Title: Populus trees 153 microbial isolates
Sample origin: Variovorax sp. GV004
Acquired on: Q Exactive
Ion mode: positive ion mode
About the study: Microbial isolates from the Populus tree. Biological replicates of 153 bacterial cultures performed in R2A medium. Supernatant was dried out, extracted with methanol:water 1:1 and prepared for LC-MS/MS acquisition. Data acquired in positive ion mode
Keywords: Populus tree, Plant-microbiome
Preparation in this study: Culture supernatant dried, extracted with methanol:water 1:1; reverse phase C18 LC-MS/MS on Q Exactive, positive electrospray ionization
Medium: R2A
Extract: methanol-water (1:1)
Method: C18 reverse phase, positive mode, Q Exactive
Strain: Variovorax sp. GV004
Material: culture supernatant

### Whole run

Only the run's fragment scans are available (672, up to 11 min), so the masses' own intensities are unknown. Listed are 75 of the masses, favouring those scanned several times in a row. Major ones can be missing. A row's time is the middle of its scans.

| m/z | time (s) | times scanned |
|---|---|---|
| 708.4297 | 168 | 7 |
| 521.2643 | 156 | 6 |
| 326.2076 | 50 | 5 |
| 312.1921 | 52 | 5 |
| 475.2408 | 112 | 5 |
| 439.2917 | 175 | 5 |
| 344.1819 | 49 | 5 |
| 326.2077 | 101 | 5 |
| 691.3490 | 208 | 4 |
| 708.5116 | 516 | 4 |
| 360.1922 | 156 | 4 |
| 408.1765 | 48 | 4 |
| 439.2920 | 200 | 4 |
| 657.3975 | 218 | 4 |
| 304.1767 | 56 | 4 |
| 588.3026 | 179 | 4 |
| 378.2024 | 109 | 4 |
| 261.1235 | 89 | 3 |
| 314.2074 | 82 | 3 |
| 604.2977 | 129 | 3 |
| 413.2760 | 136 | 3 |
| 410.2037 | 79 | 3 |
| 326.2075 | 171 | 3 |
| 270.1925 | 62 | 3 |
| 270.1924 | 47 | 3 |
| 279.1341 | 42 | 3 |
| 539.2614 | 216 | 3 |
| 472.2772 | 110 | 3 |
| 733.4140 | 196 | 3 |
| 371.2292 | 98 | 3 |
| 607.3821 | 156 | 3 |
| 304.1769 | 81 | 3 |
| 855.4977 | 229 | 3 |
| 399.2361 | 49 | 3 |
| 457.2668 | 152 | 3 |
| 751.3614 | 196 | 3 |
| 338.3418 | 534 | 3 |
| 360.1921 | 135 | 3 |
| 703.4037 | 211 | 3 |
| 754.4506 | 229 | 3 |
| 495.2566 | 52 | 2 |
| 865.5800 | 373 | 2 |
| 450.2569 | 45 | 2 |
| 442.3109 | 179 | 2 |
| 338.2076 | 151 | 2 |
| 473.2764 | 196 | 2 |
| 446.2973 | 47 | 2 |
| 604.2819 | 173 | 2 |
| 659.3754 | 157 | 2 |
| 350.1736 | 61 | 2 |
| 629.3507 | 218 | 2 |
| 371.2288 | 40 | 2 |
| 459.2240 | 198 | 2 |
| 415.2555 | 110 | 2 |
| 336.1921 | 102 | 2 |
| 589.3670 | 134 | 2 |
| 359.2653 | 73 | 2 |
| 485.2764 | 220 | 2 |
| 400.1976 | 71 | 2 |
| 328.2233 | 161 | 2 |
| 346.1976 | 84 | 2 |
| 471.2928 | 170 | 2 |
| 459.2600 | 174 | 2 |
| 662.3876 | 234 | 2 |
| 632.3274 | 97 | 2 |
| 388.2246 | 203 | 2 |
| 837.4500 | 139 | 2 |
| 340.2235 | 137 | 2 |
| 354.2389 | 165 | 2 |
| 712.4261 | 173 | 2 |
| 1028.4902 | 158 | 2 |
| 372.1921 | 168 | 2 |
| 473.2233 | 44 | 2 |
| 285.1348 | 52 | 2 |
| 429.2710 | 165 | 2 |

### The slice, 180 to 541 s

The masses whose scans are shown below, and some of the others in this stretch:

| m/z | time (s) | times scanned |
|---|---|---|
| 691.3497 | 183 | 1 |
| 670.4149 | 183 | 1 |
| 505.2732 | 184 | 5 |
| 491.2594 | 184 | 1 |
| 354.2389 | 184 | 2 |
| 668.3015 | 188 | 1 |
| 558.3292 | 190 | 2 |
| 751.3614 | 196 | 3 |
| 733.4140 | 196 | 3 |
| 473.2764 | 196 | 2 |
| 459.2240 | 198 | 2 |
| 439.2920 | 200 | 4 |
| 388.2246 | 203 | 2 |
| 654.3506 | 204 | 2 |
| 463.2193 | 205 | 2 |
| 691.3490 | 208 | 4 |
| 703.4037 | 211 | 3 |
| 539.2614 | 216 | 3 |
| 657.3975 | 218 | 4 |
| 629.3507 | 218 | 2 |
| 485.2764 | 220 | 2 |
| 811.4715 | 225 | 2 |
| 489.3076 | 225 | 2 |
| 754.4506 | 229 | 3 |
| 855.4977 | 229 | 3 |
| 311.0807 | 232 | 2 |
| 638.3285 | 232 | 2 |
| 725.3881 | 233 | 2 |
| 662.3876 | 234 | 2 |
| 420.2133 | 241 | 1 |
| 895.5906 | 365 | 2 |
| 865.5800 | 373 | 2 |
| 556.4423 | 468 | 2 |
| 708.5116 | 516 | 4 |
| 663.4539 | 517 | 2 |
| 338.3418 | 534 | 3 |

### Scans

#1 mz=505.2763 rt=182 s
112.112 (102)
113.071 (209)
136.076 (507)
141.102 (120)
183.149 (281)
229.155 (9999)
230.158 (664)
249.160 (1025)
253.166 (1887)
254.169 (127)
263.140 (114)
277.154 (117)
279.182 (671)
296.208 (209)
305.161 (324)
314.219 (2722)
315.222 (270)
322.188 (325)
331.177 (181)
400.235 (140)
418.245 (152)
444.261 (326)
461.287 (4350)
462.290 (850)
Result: Best ion formula, uncertain: C24H37N6O6+. This scan alone may not settle the call.
Annotated peaks: 136.076 C8H10NO+; 229.155 C11H21N2O3+; 249.160 C14H21N2O2+; 253.166 C12H21N4O2+; 279.182 C14H23N4O2+; 314.219 C14H28N5O3+; 461.287 C23H37N6O4+ (CO2 lost)

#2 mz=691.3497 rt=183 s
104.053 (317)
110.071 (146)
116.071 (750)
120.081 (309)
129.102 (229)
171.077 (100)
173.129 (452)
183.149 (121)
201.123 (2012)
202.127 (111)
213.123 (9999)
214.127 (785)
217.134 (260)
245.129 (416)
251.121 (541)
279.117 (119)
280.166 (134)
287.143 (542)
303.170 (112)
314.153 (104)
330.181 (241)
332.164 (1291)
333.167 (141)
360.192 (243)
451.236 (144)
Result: Best ion formula, uncertain: C33H51N6O8S+. Likely class: Polypeptides.
Annotated peaks: 116.071 C5H10NO2+; 173.129 C8H17N2O2+; 201.123 C9H17N2O3+; 213.123 C10H17N2O3+; 245.129 C14H17N2O2+; 251.121 C13H19N2OS+

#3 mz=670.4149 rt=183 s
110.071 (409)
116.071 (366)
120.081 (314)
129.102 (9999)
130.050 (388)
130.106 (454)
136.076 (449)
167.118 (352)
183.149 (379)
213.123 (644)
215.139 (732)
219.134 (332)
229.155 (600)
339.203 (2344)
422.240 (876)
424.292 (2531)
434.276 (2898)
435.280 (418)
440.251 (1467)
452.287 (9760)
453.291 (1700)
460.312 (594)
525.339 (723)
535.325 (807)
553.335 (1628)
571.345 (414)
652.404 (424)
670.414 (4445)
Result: C31H56N7O9+; most likely C31H55N7O9 as [M+H]+. No structure assigned.
Annotated peaks: 110.071 C5H8N3+; 136.076 C8H10NO+; 213.123 C10H17N2O3+; 215.139 C10H19N2O3+; 229.155 C11H21N2O3+; 440.251 C20H34N5O6+; 460.312 C21H42N5O6+; 525.339 C25H45N6O6+; 553.335 C26H45N6O7+; 571.345 C26H47N6O8+ (C5H9NO lost); 652.404 C31H54N7O8+ (H2O lost); 670.414 C31H56N7O9+ precursor

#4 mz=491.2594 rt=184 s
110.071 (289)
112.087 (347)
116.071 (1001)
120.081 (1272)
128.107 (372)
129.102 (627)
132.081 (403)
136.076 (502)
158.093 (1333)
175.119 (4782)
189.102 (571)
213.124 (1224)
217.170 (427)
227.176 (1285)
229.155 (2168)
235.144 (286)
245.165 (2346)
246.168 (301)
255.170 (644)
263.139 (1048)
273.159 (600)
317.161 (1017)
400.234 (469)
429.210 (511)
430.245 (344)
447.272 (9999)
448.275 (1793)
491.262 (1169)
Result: C23H35N6O6+; most likely C23H34N6O6 as [M+H]+. No structure assigned.
Annotated peaks: 116.071 C5H10NO2+; 132.081 C9H10N+; 136.076 C8H10NO+; 158.093 C6H12N3O2+; 175.119 C6H15N4O2+; 189.102 C11H13N2O+; 213.124 C10H17N2O3+; 217.170 C14H21N2+; 227.176 C12H23N2O2+; 229.155 C11H21N2O3+; 245.165 C15H21N2O+; 255.170 C13H23N2O3+; 263.139 C14H19N2O3+; 273.159 C16H21N2O2+; 317.161 C16H21N4O3+; 400.234 C21H30N5O3+ (C2H5NO3 lost); 447.272 C22H35N6O4+ (CO2 lost); 491.262 C23H35N6O6+ precursor

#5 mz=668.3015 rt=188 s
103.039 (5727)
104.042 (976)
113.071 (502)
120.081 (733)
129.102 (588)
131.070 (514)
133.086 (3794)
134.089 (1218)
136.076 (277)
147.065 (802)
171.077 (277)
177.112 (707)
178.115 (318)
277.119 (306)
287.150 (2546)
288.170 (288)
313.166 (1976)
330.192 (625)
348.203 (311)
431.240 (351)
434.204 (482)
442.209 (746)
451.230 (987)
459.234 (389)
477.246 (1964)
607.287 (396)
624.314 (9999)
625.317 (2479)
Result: Best ion formula, uncertain: C30H43N7NaO9+.
Annotated peaks: 103.039 C4H7O3+; 113.071 C5H9N2O+; 131.070 C6H11O3+; 133.086 C6H13O3+; 147.065 C6H11O4+; 624.314 C29H43N7NaO7+ (CO2 lost)

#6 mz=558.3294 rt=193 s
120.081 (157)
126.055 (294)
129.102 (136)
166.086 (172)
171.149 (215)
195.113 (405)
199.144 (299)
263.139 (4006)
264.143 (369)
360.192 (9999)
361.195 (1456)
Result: Likely CC(C)C(N)C(=O)NC(C(=O)N1CCCC1C(=O)N1CCCC1C(=O)NC(Cc1ccccc1)C(=O)O)C(C)C or a close isomer (C29H43N5O6, [M+H]+). Likely class: Polypeptides.
Annotated peaks: 195.113 C10H15N2O2+; 263.139 C14H19N2O3+; 360.192 C19H26N3O4+

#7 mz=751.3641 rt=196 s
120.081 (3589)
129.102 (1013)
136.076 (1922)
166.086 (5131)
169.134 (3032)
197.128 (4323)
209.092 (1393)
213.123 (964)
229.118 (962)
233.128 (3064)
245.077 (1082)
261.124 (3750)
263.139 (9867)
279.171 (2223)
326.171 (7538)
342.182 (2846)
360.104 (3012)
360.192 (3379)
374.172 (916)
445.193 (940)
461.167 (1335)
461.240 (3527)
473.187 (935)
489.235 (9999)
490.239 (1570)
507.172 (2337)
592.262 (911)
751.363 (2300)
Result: [M+H]+ of C38H50N6O10; a weak lead is CC(C)C(NC(=O)C1CCCN1C(=O)C(N)Cc1ccc(O)cc1)C(=O)NC(CCC(=O)O)C(=O)N1CCCC1C(=O)NC(Cc1ccccc1)C(=O)O or something close to it. Likely class: Carboxylic acids and derivatives. This scan alone may not settle the call.
Annotated peaks: 136.076 C8H10NO+; 166.086 C9H12NO2+; 169.134 C9H17N2O+; 197.128 C10H17N2O2+; 209.092 C10H13N2O3+; 213.123 C10H17N2O3+; 229.118 C10H17N2O4+; 233.128 C13H17N2O2+; 245.077 C9H13N2O6+; 261.124 C14H17N2O3+; 263.139 C14H19N2O3+; 279.171 C15H23N2O3+; 326.171 C15H24N3O5+; 342.182 C19H24N3O3+; 360.104 C13H18N3O9+; 360.192 C19H26N3O4+; 374.172 C19H24N3O5+; 445.193 C18H29N4O9+; 461.167 C21H25N4O8+; 473.187 C19H29N4O10+; 489.235 C24H33N4O7+; 507.172 C22H27N4O10+; 592.262 C27H38N5O10+; 751.363 C38H51N6O10+ precursor

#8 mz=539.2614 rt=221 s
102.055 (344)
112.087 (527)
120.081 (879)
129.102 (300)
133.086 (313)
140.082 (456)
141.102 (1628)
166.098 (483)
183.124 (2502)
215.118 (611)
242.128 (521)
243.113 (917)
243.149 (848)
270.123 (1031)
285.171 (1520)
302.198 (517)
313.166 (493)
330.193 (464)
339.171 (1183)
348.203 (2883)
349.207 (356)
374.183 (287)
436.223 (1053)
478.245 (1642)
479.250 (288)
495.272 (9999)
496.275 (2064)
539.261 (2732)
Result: C27H35N6O6+; most likely C27H34N6O6 as [M+H]+. No structure assigned. Likely class: Carboxylic acids and derivatives.
Annotated peaks: 112.087 C5H10N3+; 140.082 C6H10N3O+; 141.102 C7H13N2O+; 166.098 C8H12N3O+; 183.124 C8H15N4O+; 215.118 C13H15N2O+; 243.113 C14H15N2O2+; 243.149 C15H19N2O+; 270.123 C15H16N3O2+; 302.198 C16H24N5O+; 313.166 C17H21N4O2+; 330.193 C17H24N5O2+; 339.171 C20H23N2O3+; 348.203 C17H26N5O3+; 436.223 C25H30N3O4+; 478.245 C26H32N5O4+ (CH3NO2 lost); 495.272 C26H35N6O4+ (CO2 lost); 539.261 C27H35N6O6+ precursor

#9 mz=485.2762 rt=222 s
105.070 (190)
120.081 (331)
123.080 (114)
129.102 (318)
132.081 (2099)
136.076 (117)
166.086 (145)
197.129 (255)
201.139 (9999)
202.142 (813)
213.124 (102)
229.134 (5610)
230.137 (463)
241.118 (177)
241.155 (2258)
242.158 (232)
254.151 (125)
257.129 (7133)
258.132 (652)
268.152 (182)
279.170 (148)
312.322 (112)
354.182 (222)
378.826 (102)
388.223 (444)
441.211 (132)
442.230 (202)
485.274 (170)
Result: C26H37N4O5+; most likely C26H36N4O5 as [M+H]+. No structure assigned. Likely class: Carboxylic acids and derivatives.
Annotated peaks: 132.081 C9H10N+; 201.139 C13H17N2+; 229.134 C14H17N2O+; 241.155 C12H21N2O3+; 257.129 C15H17N2O2+; 388.223 C21H30N3O4+ (C5H7NO lost); 485.274 C26H37N4O5+ precursor

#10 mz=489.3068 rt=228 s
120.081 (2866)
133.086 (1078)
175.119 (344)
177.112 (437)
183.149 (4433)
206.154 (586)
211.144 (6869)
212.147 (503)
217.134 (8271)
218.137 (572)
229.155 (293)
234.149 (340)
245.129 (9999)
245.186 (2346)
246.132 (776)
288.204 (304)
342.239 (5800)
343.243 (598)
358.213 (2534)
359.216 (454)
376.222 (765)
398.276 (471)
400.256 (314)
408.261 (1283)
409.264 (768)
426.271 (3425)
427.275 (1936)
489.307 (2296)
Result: C26H41N4O5+; most likely C26H40N4O5 as [M+H]+. No structure assigned. Likely class: Polypeptides.
Annotated peaks: 183.149 C10H19N2O+; 206.154 C13H20NO+; 211.144 C11H19N2O2+; 217.134 C13H17N2O+; 245.129 C14H17N2O2+; 245.186 C12H25N2O3+; 342.239 C17H32N3O4+; 358.213 C20H28N3O3+; 376.222 C20H30N3O4+; 408.261 C22H36N2O5+•; 489.307 C26H41N4O5+ precursor

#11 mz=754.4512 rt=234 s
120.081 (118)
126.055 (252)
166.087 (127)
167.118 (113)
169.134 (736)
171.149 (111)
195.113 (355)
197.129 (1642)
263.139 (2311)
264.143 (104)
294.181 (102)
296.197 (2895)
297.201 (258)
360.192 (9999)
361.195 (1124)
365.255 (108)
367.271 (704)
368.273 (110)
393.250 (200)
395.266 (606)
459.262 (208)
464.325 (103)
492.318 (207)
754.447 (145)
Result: Ion formula C39H60N7O8+; adduct and structure open. Likely class: Polypeptides.
Annotated peaks: 169.134 C9H17N2O+; 197.129 C10H17N2O2+; 263.139 C14H19N2O3+; 296.197 C15H26N3O3+; 367.271 C19H35N4O3+; 754.447 C39H60N7O8+ precursor

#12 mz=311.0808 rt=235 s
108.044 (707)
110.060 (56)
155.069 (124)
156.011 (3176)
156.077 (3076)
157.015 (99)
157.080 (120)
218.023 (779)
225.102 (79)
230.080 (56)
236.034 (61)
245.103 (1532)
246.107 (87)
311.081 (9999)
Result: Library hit: Sulfadimethoxine; C12H14N4O4S; [M+H]+; COc1cc(NS(=O)(=O)c2ccc(N)cc2)nc(OC)n1. No standard was run, so an isomer is possible. (Benzene and substituted derivatives).
Annotated peaks: 108.044 C6H6NO+; 156.011 C6H6NO2S+; 156.077 C6H10N3O2+; 218.023 C6H8N3O4S+ (C6H7N lost); 245.103 C12H13N4O2+ (H2O2S lost); 311.081 C12H15N4O4S+ precursor

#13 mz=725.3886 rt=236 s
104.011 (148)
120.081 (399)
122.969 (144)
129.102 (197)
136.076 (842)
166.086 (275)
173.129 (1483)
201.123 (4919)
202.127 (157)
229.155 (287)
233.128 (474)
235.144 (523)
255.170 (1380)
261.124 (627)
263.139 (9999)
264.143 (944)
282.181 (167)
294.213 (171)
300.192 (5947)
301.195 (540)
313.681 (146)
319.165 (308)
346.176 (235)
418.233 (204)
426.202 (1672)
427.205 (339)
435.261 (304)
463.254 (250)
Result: C37H53N6O9+; most likely C37H52N6O9 as [M+H]+. No structure assigned. Likely class: Carboxylic acids and derivatives.
Annotated peaks: 136.076 C8H10NO+; 173.129 C8H17N2O2+; 201.123 C9H17N2O3+; 233.128 C13H17N2O2+; 235.144 C13H19N2O2+; 255.170 C13H23N2O3+; 261.124 C14H17N2O3+; 263.139 C14H19N2O3+; 300.192 C14H26N3O4+; 426.202 C23H28N3O5+
Chance of each structure for C37H52N6O9 [M+H]+: CC(C)CC(NC(=O)C(N)CO)C(=O)NC(C(=O)NC(Cc1ccc(O)cc1)C(=O)N1CCCC1C(=O)NC(Cc1ccccc1)C(=O)O)C(C)C (in silico), p=0.10; none of these, p=0.90

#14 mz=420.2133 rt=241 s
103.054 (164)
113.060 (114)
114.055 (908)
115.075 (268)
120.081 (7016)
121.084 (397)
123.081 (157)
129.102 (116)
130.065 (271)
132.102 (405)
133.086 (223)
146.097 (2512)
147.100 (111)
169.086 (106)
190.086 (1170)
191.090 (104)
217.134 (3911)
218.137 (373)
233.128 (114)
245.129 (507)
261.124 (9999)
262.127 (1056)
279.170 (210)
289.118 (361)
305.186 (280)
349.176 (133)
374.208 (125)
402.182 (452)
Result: C21H30N3O6+; most likely C21H29N3O6 as [M+H]+. No structure assigned.
Annotated peaks: 114.055 C5H8NO2+; 132.102 C6H14NO2+; 146.097 C10H12N+; 190.086 C11H12NO2+; 217.134 C13H17N2O+; 245.129 C14H17N2O2+; 261.124 C14H17N2O3+

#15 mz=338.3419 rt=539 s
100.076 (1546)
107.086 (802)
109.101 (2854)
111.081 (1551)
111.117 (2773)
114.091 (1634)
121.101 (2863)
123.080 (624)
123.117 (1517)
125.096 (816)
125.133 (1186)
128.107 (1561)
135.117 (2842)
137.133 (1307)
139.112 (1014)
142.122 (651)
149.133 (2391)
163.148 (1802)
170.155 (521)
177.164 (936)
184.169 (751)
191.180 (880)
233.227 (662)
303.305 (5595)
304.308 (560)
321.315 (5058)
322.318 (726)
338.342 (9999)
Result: [M+H]+ of C22H43NO. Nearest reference: FA 22:1 amide; the fit is partial. Double-bond position and branching are not determined. Class: fatty acid amide.
Annotated peaks: 100.076 C5H10NO+; 107.086 C8H11+; 109.101 C8H13+; 111.117 C8H15+; 114.091 C6H12NO+; 121.101 C9H13+; 123.117 C9H15+; 125.096 C8H13O+; 128.107 C7H14NO+; 135.117 C10H15+; 137.133 C10H17+; 139.112 C9H15O+; 142.122 C8H16NO+; 149.133 C11H17+; 163.148 C12H19+; 170.155 C10H20NO+; 177.164 C13H21+; 184.169 C11H22NO+; 303.305 C22H39+ (H2O + NH3 lost); 321.315 C22H41O+ (NH3 lost); 338.342 C22H44NO+ precursor

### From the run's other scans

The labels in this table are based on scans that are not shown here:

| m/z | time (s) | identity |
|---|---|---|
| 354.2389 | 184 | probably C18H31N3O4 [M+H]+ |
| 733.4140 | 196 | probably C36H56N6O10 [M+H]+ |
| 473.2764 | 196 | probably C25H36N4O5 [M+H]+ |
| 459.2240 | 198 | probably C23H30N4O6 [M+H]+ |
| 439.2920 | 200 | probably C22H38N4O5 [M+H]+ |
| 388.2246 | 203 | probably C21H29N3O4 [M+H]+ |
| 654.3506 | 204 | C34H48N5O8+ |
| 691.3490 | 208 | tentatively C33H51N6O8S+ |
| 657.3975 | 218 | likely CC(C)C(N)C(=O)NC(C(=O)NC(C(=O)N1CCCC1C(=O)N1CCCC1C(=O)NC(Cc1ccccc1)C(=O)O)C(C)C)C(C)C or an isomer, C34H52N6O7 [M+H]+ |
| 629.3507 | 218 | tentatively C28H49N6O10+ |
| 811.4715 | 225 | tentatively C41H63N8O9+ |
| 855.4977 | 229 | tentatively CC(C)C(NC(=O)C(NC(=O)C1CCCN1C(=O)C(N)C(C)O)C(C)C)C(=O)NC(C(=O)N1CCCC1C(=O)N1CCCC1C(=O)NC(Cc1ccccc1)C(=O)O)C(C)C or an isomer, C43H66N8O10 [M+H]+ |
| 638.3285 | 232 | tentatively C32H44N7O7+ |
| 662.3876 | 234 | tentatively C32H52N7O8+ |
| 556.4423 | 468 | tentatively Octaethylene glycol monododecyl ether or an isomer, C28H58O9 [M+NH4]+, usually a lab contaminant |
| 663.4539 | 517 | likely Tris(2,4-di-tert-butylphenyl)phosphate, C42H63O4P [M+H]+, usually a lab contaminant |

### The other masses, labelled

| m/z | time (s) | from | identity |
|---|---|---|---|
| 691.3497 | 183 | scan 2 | tentatively C33H51N6O8S+ |
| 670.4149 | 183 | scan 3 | probably C31H55N7O9 [M+H]+ |
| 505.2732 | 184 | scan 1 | tentatively C24H37N6O6+ |
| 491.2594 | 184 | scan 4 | probably C23H34N6O6 [M+H]+ |
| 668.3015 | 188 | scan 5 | tentatively C30H43N7NaO9+ |
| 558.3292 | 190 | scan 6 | likely CC(C)C(N)C(=O)NC(C(=O)N1CCCC1C(=O)N1CCCC1C(=O)NC(Cc1ccccc1)C(=O)O)C(C)C or an isomer, C29H43N5O6 [M+H]+ |
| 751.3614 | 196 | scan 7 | tentatively CC(C)C(NC(=O)C1CCCN1C(=O)C(N)Cc1ccc(O)cc1)C(=O)NC(CCC(=O)O)C(=O)N1CCCC1C(=O)NC(Cc1ccccc1)C(=O)O or an isomer, C38H50N6O10 [M+H]+ |
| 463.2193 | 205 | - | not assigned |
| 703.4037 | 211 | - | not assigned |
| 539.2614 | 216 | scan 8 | probably C27H34N6O6 [M+H]+ |
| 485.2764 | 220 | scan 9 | probably C26H36N4O5 [M+H]+ |
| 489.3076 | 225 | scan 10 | probably C26H40N4O5 [M+H]+ |
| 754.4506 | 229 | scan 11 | C39H60N7O8+ |
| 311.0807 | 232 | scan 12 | putatively Sulfadimethoxine, C12H14N4O4S [M+H]+, often an added standard |
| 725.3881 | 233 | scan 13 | probably C37H52N6O9 [M+H]+ |
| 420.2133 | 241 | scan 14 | probably C21H29N3O6 [M+H]+ |
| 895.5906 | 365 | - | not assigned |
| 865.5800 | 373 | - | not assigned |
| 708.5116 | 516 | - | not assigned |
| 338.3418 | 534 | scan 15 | tentatively FA 22:1 amide or an isomer, C22H43NO [M+H]+, usually a lab contaminant |